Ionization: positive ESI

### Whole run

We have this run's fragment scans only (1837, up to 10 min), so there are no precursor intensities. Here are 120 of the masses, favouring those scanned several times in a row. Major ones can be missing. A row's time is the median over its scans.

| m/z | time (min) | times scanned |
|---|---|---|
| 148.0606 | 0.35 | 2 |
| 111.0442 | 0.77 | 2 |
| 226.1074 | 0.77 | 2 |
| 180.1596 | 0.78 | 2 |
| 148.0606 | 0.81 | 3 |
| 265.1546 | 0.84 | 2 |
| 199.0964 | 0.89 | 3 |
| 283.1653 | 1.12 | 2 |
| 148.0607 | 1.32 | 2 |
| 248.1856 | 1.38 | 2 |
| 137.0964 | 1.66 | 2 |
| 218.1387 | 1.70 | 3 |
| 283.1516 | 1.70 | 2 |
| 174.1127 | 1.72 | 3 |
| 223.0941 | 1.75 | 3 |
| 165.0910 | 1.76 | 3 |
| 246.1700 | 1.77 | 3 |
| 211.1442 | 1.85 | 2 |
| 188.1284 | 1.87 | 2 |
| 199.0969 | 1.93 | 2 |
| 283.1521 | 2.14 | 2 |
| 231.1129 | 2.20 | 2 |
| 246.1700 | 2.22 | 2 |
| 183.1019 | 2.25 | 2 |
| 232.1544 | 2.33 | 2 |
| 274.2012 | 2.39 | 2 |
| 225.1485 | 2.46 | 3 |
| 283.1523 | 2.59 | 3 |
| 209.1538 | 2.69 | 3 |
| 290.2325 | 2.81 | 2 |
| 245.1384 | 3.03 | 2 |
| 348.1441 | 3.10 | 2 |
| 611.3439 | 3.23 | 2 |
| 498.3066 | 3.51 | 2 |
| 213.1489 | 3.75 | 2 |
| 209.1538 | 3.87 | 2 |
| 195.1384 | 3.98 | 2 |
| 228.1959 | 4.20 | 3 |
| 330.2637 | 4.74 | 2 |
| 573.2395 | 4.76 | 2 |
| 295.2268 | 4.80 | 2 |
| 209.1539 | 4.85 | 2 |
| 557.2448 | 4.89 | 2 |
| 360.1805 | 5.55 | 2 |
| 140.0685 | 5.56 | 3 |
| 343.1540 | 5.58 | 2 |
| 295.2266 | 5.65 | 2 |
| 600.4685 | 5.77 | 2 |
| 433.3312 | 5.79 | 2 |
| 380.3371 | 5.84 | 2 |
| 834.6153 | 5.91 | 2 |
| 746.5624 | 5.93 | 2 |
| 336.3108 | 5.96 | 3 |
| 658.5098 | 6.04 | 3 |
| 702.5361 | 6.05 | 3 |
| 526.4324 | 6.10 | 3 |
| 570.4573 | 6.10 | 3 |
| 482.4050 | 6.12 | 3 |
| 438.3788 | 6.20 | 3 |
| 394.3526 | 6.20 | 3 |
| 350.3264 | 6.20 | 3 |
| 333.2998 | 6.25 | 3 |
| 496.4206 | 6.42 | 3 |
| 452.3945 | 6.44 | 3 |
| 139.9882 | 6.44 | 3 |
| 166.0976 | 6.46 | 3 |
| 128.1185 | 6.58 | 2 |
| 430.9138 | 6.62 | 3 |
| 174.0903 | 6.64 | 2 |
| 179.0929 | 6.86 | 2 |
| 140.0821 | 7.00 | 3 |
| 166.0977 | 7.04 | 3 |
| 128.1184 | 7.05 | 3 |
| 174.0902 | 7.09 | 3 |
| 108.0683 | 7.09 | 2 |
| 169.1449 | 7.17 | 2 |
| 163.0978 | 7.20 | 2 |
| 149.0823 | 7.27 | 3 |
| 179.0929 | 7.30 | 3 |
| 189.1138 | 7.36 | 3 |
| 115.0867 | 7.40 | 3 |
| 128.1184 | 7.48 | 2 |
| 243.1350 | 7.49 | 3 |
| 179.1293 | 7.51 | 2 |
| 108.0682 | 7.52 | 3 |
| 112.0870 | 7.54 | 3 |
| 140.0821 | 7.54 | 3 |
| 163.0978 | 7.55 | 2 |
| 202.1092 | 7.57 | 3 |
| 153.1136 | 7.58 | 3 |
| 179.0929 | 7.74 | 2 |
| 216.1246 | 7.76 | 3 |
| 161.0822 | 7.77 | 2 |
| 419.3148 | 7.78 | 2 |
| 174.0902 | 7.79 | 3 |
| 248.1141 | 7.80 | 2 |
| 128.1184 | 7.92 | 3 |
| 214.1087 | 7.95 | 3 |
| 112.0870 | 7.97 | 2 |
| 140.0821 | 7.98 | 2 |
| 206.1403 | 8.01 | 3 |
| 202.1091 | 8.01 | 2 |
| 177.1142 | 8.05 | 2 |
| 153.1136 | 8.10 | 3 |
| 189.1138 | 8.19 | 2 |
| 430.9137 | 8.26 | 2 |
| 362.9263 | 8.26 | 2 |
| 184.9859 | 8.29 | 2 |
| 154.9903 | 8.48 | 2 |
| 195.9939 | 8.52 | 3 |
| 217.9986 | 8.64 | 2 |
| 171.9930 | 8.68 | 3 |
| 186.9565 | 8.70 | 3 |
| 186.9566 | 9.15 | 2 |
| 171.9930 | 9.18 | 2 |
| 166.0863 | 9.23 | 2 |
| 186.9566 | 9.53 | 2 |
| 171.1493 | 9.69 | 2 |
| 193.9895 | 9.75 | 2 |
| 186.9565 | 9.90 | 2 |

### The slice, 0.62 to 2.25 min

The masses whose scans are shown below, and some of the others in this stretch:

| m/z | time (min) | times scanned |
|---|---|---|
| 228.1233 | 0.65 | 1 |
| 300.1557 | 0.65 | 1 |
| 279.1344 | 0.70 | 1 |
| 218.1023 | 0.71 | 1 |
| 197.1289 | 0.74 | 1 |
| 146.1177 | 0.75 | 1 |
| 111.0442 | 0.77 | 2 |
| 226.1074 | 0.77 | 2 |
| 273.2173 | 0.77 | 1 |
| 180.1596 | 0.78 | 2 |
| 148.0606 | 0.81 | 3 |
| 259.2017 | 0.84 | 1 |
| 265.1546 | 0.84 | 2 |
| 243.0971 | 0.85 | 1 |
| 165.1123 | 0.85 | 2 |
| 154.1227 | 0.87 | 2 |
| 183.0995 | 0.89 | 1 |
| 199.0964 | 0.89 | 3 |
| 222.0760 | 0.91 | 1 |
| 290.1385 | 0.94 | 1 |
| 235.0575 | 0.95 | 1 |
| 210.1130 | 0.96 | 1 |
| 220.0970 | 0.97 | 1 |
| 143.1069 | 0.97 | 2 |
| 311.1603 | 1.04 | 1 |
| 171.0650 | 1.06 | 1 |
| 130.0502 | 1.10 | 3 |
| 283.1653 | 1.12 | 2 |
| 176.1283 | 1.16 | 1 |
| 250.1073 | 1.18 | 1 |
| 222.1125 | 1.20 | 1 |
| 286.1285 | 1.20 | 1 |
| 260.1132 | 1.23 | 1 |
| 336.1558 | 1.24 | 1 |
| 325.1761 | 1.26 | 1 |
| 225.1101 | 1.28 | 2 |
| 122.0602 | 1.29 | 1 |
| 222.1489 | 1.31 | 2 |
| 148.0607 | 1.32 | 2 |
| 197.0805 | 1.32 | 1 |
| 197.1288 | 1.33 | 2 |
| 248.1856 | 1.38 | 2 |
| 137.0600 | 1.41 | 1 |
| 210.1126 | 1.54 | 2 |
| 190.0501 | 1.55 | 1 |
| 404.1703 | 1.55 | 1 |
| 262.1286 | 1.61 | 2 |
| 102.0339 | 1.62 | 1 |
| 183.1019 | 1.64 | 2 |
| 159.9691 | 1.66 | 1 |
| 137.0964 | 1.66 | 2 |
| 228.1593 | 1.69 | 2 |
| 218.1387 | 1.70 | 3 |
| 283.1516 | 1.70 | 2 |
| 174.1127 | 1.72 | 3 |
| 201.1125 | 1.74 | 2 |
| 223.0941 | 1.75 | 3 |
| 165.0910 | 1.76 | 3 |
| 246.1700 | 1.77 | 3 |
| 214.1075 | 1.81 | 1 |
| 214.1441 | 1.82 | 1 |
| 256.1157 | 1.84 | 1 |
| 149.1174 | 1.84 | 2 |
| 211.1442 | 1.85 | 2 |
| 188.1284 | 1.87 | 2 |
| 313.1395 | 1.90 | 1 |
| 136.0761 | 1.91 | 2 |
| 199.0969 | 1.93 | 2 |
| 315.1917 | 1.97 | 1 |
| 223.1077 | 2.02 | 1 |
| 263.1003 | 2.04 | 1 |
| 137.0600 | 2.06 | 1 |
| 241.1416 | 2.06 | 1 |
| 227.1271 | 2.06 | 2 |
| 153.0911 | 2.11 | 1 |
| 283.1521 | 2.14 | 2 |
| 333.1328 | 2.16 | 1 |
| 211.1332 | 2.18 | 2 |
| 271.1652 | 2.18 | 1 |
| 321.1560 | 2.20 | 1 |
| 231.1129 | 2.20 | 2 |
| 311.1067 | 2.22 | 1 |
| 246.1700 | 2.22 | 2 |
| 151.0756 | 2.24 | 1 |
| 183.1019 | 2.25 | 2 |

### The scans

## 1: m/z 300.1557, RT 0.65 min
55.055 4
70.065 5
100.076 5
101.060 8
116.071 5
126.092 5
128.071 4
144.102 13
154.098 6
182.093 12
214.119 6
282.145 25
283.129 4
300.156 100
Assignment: Ion formula probably C13H22N3O5+.
Fragment ions:
  300.156 C13H22N3O5+ (precursor)
  283.129 C13H19N2O5+
  282.145 C13H20N3O4+
  214.119 C9H16N3O3+
  182.093 C8H12N3O2+
  154.098 C7H12N3O+
  144.102 C7H14NO2+
  128.071 C6H10NO2+
  126.092 C7H12NO+
  116.071 C5H10NO2+
  101.060 C5H9O2+
  100.076 C5H10NO+
  70.065 C4H8N+
  55.055 C4H7+

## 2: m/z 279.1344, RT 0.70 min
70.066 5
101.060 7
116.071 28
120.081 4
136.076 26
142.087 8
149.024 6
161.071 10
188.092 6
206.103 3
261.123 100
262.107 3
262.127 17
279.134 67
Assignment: Likely formula C14H18N2O4 ([M+H]+, ion C14H19N2O4+). Likely class: Carboxylic acids and derivatives.
Fragment ions:
  279.134 C14H19N2O4+ (precursor)
  261.123 C14H17N2O3+
  188.092 C8H14NO4+
  161.071 C9H9N2O+
  149.024 C8H5O3+
  142.087 C7H12NO2+
  136.076 C8H10NO+
  116.071 C5H10NO2+
  101.060 C5H9O2+
  70.066 C4H8N+

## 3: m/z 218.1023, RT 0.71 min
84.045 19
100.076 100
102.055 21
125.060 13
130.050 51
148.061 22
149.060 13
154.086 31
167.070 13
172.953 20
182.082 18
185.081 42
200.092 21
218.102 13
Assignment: Likely formula C9H15NO5 ([M+H]+, ion C9H16NO5+).
Fragment ions:
  218.102 C9H16NO5+ (precursor)
  200.092 C9H14NO4+
  182.082 C9H12NO3+
  154.086 C8H12NO2+
  148.061 C5H10NO4+
  130.050 C5H8NO3+
  125.060 C7H9O2+
  102.055 C4H8NO2+
  100.076 C5H10NO+
  84.045 C4H6NO+

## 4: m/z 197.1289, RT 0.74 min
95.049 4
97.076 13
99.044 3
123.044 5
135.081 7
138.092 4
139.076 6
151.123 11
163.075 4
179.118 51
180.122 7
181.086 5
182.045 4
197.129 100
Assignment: Ion formula probably C10H17N2O2+.
Fragment ions:
  197.129 C10H17N2O2+ (precursor)
  179.118 C10H15N2O+
  151.123 C9H15N2+
  139.076 C8H11O2+
  138.092 C8H12NO+
  135.081 C9H11O+
  123.044 C7H7O2+
  99.044 C5H7O2+
  97.076 C5H9N2+
  95.049 C6H7O+

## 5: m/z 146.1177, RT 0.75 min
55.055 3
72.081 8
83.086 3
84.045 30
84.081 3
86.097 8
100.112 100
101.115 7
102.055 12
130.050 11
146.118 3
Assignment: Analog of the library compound (CCC=CCCCNC(C(=O)O)C(C)C); mass difference -68.0626, -C5H8. Formula C7H15NO2, [M+H]+. The link is tentative.
Fragment ions:
  146.118 C7H16NO2+ (precursor)
  100.112 C6H14N+
  86.097 C5H12N+
  84.081 C5H10N+
  72.081 C4H10N+
  55.055 C4H7+

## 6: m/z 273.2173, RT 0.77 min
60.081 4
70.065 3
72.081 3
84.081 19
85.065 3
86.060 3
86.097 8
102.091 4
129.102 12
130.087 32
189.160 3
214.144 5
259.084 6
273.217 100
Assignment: The ion is C14H29N2O3+. Likely class: Carboxylic acids and derivatives.
Fragment ions:
  273.217 C14H29N2O3+ (precursor)
  214.144 C11H20NO3+
  189.160 C9H21N2O2+
  130.087 C6H12NO2+
  129.102 C6H13N2O+
  102.091 C5H12NO+
  86.097 C5H12N+
  86.060 C4H8NO+
  85.065 C5H9O+
  84.081 C5H10N+
  72.081 C4H10N+
  70.065 C4H8N+
  60.081 C3H10N+

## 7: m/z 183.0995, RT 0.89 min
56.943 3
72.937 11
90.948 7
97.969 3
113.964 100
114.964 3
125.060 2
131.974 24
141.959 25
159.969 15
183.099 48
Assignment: Reads as inorganic or metal-containing ion.

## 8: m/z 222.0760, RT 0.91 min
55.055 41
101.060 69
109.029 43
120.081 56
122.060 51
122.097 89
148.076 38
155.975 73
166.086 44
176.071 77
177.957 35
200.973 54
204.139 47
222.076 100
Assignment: Likely formula C11H11NO4 ([M+H]+, ion C11H12NO4+).
Fragment ions:
  222.076 C11H12NO4+ (precursor)
  176.071 C10H10NO2+
  166.086 C9H12NO2+
  148.076 C9H10NO+
  122.097 C8H12N+
  122.060 C7H8NO+
  120.081 C8H10N+
  109.029 C6H5O2+
  101.060 C5H9O2+
  55.055 C4H7+

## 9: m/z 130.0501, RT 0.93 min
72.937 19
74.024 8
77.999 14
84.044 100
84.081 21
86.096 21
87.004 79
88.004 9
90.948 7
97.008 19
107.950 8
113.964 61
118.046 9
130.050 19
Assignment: Likely formula C5H7NO3 ([M+H]+, ion C5H8NO3+). Much of the strong signal is not assigned to this ion.

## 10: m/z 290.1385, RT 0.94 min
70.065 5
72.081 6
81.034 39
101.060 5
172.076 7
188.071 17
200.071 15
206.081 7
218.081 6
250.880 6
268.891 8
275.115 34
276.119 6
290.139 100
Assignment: The ion is C16H20NO4+. This scan alone may not settle the call.
Fragment ions:
  290.139 C16H20NO4+ (precursor)
  275.115 C15H17NO4+•
  218.081 C12H12NO3+
  206.081 C11H12NO3+
  200.071 C12H10NO2+
  188.071 C11H10NO2+
  172.076 C11H10NO+
  101.060 C5H9O2+
  81.034 C5H5O+
  72.081 C4H10N+
  70.065 C4H8N+

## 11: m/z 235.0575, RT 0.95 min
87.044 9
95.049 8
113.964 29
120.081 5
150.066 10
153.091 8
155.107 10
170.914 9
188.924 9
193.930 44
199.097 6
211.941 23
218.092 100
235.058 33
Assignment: Reads as inorganic or metal-containing ion. This scan alone may not settle the call.

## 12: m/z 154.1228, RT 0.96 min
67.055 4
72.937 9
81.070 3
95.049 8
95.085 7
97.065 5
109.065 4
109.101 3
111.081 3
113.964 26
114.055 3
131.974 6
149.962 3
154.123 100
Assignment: Ion formula probably C9H16NO+. May be an in-source fragment.

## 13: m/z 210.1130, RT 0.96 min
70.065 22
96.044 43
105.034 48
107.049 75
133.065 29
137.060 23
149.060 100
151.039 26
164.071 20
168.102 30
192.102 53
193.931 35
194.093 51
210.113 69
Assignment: Ion formula probably C11H16NO3+. This scan alone may not settle the call.
Fragment ions:
  210.113 C11H16NO3+ (precursor)
  192.102 C11H14NO2+
  168.102 C9H14NO2+
  164.071 C9H10NO2+
  151.039 C8H7O3+
  149.060 C9H9O2+
  137.060 C8H9O2+
  133.065 C9H9O+
  107.049 C7H7O+
  105.034 C7H5O+
  96.044 C5H6NO+
  70.065 C4H8N+

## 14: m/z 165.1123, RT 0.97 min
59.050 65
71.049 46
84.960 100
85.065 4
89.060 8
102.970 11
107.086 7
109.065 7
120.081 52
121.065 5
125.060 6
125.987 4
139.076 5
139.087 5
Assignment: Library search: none. No formula scored well. Low-mass fragments fit 120.081 C8H10N+, 89.060 C4H9O2+, 59.050 C3H7O+. Commonly read as 120.081 (phenylalanine immonium), though other structures fit.

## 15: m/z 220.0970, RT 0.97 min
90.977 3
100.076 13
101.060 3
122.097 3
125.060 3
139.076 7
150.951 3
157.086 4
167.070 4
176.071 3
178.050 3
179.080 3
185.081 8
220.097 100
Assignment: Ion formula probably C12H14NO3+.
Fragment ions:
  220.097 C12H14NO3+ (precursor)
  178.050 C9H8NO3+
  176.071 C10H10NO2+
  167.070 C9H11O3+
  139.076 C8H11O2+
  125.060 C7H9O2+
  122.097 C8H12N+
  101.060 C5H9O2+
  100.076 C5H10NO+

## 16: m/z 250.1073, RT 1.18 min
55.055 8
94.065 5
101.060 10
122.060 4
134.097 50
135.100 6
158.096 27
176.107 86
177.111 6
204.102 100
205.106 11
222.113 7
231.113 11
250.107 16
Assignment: The ion is C13H16NO4+.
Fragment ions:
  250.107 C13H16NO4+ (precursor)
  222.113 C12H16NO3+
  204.102 C12H14NO2+
  176.107 C11H14NO+
  158.096 C11H12N+
  134.097 C9H12N+
  122.060 C7H8NO+
  101.060 C5H9O2+
  94.065 C6H8N+
  55.055 C4H7+

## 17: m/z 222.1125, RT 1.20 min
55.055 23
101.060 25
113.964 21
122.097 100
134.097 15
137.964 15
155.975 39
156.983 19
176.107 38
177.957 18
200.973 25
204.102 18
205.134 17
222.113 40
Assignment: Likely formula C12H15NO3 ([M+H]+, ion C12H16NO3+).
Fragment ions:
  222.113 C12H16NO3+ (precursor)
  204.102 C12H14NO2+
  176.107 C11H14NO+
  134.097 C9H12N+
  122.097 C8H12N+
  101.060 C5H9O2+
  55.055 C4H7+

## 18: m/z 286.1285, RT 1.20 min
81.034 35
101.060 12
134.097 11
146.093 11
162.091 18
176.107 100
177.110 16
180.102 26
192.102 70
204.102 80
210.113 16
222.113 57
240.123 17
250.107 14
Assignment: Likely formula C13H19NO6 ([M+H]+, ion C13H20NO6+).
Fragment ions:
  250.107 C13H16NO4+
  240.123 C12H18NO4+
  222.113 C12H16NO3+
  210.113 C11H16NO3+
  204.102 C12H14NO2+
  192.102 C11H14NO2+
  180.102 C10H14NO2+
  176.107 C11H14NO+
  162.091 C10H12NO+
  134.097 C9H12N+
  101.060 C5H9O2+
  81.034 C5H5O+

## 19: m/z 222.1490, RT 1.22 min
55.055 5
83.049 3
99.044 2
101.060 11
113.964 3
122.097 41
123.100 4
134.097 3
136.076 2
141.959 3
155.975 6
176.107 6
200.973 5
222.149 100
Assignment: The ion is C13H20NO2+.
Fragment ions:
  222.149 C13H20NO2+ (precursor)
  176.107 C11H14NO+
  136.076 C8H10NO+
  134.097 C9H12N+
  122.097 C8H12N+
  101.060 C5H9O2+
  99.044 C5H7O2+
  83.049 C5H7O+
  55.055 C4H7+

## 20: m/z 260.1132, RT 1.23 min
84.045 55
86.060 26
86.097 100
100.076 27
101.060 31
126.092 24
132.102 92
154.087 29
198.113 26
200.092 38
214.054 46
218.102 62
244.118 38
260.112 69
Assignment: Likely formula C11H17NO6 ([M+H]+, ion C11H18NO6+). Likely class: Carboxylic acids and derivatives.
Fragment ions:
  260.112 C11H18NO6+ (precursor)
  218.102 C9H16NO5+
  200.092 C9H14NO4+
  198.113 C10H16NO3+
  154.087 C8H12NO2+
  132.102 C6H14NO2+
  126.092 C7H12NO+
  101.060 C5H9O2+
  100.076 C5H10NO+
  86.097 C5H12N+
  86.060 C4H8NO+
  84.045 C4H6NO+

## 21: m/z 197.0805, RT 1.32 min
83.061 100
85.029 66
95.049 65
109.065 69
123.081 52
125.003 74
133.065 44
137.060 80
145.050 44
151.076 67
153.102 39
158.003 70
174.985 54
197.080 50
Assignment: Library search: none. No formula scored well. Losses from the precursor: CH2O2 to 151.076, C2H4O2 to 137.060, CH2O2 + H2O to 133.065, C2H2O3 to 123.081. Low-mass fragments fit 145.050 C6H9O4+, 137.060 C8H9O2+, 123.081 C8H11O+, 109.065 C7H9O+, 95.049 C6H7O+, 85.029 C4H5O2+.

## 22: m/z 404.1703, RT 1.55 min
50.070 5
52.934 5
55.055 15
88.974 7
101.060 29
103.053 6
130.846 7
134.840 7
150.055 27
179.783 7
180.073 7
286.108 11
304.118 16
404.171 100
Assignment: Ion formula probably C21H26NO7+.
Fragment ions:
  404.171 C21H26NO7+ (precursor)
  304.118 C16H18NO5+
  286.108 C16H16NO4+
  150.055 C8H8NO2+
  101.060 C5H9O2+
  55.055 C4H7+

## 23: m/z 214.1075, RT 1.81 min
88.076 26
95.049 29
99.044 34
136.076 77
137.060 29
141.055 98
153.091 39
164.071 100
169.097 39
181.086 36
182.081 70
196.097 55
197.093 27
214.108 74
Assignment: The ion is C10H16NO4+.
Fragment ions:
  214.108 C10H16NO4+ (precursor)
  196.097 C10H14NO3+
  182.081 C9H12NO3+
  164.071 C9H10NO2+
  153.091 C9H13O2+
  141.055 C7H9O3+
  137.060 C8H9O2+
  136.076 C8H10NO+
  99.044 C5H7O2+
  95.049 C6H7O+
  88.076 C4H10NO+

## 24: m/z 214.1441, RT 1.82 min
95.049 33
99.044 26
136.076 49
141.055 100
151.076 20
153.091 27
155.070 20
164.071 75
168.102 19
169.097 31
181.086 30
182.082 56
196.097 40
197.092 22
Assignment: The ion is C11H20NO3+.
Fragment ions:
  168.102 C9H14NO2+
  155.070 C8H11O3+
  153.091 C9H13O2+
  151.076 C9H11O2+
  141.055 C7H9O3+
  99.044 C5H7O2+
  95.049 C6H7O+

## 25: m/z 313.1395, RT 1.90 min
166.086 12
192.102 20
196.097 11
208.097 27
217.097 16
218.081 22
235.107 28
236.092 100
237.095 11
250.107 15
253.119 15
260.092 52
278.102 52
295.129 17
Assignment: Likely formula C14H20N2O6 ([M+H]+, ion C14H21N2O6+).
Fragment ions:
  295.129 C14H19N2O5+
  278.102 C14H16NO5+
  260.092 C14H14NO4+
  253.119 C12H17N2O4+
  250.107 C13H16NO4+
  236.092 C12H14NO4+
  235.107 C12H15N2O3+
  218.081 C12H12NO3+
  217.097 C12H13N2O2+
  208.097 C11H14NO3+
  196.097 C10H14NO3+
  192.102 C11H14NO2+
  166.086 C9H12NO2+

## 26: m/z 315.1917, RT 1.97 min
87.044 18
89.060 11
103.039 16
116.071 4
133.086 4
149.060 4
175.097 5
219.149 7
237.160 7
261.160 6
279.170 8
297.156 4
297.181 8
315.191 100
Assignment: Likely formula C15H26N2O5 ([M+H]+, ion C15H27N2O5+).
Fragment ions:
  315.191 C15H27N2O5+ (precursor)
  297.181 C15H25N2O4+
  279.170 C15H23N2O3+
  261.160 C15H21N2O2+
  237.160 C13H21N2O2+
  219.149 C13H19N2O+
  175.097 C8H15O4+
  149.060 C9H9O2+
  133.086 C6H13O3+
  116.071 C5H10NO2+
  103.039 C4H7O3+
  89.060 C4H9O2+
  87.044 C4H7O2+

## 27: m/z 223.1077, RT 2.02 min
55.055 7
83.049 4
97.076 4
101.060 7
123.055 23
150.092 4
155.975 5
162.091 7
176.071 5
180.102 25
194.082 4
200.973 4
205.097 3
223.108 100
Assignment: The ion is C11H15N2O3+.
Fragment ions:
  223.108 C11H15N2O3+ (precursor)
  205.097 C11H13N2O2+
  194.082 C10H12NO3+
  180.102 C10H14NO2+
  176.071 C10H10NO2+
  162.091 C10H12NO+
  150.092 C9H12NO+
  123.055 C6H7N2O+
  101.060 C5H9O2+
  97.076 C5H9N2+
  83.049 C5H7O+
  55.055 C4H7+

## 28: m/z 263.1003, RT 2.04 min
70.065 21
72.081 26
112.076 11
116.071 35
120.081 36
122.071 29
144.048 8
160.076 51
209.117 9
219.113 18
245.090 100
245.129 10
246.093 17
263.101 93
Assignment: The ion is C11H16N2NaO4+. Another ion of the same compound would help confirm this.
Fragment ions:
  263.101 C11H16N2NaO4+ (precursor)
  245.090 C11H14N2NaO3+
  160.076 C10H10NO+
  120.081 C8H10N+
  116.071 C5H10NO2+
  112.076 C6H10NO+
  72.081 C4H10N+
  70.065 C4H8N+

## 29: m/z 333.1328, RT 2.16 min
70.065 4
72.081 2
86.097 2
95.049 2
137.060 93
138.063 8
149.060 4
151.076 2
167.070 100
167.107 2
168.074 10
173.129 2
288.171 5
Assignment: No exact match. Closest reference: Epiafzelechin Trimethyl Ether, COc1ccc(C2Oc3cc(OC)cc(OC)c3CC2O)cc1 ([M+H]+ 317.1384), shifted by +15.9949 (+O). So [M+H]+ of C18H20O6. The scaffold is a hypothesis.
Fragment ions:
  167.070 C9H11O3+
  151.076 C9H11O2+
  137.060 C8H9O2+
  95.049 C6H7O+

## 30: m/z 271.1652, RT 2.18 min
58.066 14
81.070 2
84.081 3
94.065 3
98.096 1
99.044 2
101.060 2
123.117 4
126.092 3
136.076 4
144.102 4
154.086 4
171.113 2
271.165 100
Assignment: Ion formula probably C13H23N2O4+.
Fragment ions:
  271.165 C13H23N2O4+ (precursor)
  171.113 C8H15N2O2+
  154.086 C8H12NO2+
  144.102 C7H14NO2+
  136.076 C8H10NO+
  126.092 C7H12NO+
  123.117 C9H15+
  101.060 C5H9O2+
  99.044 C5H7O2+
  98.096 C6H12N+
  94.065 C6H8N+
  84.081 C5H10N+
  81.070 C6H9+
  58.066 C3H8N+

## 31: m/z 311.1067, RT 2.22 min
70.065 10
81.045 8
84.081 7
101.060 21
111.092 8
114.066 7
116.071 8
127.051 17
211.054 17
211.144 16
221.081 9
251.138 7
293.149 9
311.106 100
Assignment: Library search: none. Formula candidates: C14H19N2O4S+, score 0.17. Low-mass fragments fit 127.051 C5H7N2O2+, 116.071 C5H10NO2+, 114.066 C4H8N3O+, 111.092 C6H11N2+, 101.060 C5H9O2+, 84.081 C5H10N+, 81.045 C4H5N2+, 70.065 C4H8N+. Commonly read as 84.081 (lysine or pipecolate immonium), 70.065 (proline immonium), though other structures fit.

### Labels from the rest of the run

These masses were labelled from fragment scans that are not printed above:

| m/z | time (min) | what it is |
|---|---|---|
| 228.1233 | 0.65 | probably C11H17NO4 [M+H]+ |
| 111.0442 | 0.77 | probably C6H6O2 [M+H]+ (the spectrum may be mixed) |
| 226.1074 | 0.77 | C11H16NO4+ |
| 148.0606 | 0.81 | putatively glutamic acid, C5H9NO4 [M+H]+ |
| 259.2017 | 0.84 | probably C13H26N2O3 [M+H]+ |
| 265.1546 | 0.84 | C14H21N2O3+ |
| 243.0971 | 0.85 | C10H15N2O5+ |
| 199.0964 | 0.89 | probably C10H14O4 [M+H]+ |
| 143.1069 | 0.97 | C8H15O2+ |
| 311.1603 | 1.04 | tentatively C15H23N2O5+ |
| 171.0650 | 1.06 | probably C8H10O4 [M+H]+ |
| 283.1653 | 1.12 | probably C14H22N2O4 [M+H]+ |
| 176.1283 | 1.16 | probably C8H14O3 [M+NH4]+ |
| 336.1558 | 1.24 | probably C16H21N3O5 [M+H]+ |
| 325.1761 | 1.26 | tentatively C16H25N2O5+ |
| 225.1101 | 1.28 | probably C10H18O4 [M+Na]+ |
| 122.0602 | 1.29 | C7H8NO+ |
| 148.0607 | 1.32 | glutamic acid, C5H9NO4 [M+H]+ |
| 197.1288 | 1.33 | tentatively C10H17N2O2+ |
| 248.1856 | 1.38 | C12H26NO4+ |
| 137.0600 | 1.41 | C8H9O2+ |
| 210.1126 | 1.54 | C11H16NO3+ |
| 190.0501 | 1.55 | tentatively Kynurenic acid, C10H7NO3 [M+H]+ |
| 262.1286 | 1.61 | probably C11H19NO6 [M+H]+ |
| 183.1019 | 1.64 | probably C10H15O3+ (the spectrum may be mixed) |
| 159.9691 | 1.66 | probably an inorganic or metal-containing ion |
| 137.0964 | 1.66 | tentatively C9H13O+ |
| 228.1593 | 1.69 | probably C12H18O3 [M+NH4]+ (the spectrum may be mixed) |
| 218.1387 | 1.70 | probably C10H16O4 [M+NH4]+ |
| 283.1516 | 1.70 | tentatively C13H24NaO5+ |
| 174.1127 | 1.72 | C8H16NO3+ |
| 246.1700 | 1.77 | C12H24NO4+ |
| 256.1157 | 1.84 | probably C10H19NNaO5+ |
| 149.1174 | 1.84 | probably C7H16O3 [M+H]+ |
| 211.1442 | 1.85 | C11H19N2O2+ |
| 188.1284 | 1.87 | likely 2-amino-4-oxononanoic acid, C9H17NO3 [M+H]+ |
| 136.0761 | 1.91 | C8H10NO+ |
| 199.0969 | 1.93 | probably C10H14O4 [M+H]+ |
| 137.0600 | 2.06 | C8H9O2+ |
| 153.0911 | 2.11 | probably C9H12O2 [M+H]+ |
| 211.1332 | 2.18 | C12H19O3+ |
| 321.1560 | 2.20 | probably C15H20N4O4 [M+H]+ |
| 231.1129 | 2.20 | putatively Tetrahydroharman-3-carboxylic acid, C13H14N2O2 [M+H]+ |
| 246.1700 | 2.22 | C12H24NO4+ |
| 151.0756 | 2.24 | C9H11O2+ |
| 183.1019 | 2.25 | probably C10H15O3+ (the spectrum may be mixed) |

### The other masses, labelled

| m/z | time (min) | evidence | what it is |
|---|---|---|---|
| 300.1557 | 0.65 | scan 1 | tentatively C13H22N3O5+ |
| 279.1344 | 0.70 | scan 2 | probably C14H18N2O4 [M+H]+ |
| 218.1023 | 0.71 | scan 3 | probably C9H15NO5 [M+H]+ |
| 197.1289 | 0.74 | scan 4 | tentatively C10H17N2O2+ |
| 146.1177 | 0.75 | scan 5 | probably C7H15NO2 [M+H]+ |
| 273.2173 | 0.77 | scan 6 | C14H29N2O3+ |
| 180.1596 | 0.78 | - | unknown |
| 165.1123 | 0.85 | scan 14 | unknown |
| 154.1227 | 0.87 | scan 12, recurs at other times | tentatively C9H16NO+ (perhaps background, or a peak's tail) |
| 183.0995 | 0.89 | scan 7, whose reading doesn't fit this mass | unknown |
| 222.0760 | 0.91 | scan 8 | probably C11H11NO4 [M+H]+ |
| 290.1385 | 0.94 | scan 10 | probably C16H20NO4+ |
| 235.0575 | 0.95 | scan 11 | probably an inorganic or metal-containing ion |
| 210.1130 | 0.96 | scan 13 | tentatively C11H16NO3+ |
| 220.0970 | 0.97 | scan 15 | tentatively C12H14NO3+ |
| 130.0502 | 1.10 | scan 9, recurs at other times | probably C5H7NO3 [M+H]+ (the spectrum may be mixed) (perhaps background, or a peak's tail) |
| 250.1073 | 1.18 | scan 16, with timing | probably [M+H-2H2O]+ of the molecule that gives 286.1285 (C13H19NO6) |
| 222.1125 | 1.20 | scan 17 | probably C12H15NO3 [M+H]+ |
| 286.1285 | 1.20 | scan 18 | probably C13H19NO6 [M+H]+ |
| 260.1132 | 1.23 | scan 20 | probably C11H17NO6 [M+H]+ |
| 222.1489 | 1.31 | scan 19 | C13H20NO2+ |
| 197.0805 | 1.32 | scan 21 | unknown |
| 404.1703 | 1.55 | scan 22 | tentatively C21H26NO7+ |
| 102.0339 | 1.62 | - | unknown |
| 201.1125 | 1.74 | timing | probably [M+H]+ of the molecule that gives 218.1387 (C10H16O4) |
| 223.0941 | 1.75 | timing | probably [M+Na]+ of the molecule that gives 218.1387 (C10H16O4) |
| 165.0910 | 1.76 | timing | probably [M+H-2H2O]+ of the molecule that gives 218.1387 (C10H16O4) |
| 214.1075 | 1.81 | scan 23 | C10H16NO4+ |
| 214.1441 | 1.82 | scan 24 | C11H20NO3+ |
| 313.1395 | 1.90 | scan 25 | probably C14H20N2O6 [M+H]+ |
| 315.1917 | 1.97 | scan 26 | probably C15H26N2O5 [M+H]+ |
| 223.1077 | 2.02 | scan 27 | C11H15N2O3+ |
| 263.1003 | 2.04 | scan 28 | probably C11H16N2NaO4+ |
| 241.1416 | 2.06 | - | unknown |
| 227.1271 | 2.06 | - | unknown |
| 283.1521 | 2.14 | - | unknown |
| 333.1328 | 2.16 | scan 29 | probably C18H20O6 [M+H]+ |
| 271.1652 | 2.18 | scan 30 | tentatively C13H23N2O4+ |
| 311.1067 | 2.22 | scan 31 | unknown |

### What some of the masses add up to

- At 1.20 min, 2 masses probably come from one molecule, C13H19NO6: 286.1285 [M+H]+ and 250.1073 [M+H-2H2O]+.
- At 1.70 min, 4 masses probably come from one molecule, C10H16O4: 218.1387 [M+NH4]+, 201.1125 [M+H]+, 223.0941 [M+Na]+ and 165.0910 [M+H-2H2O]+.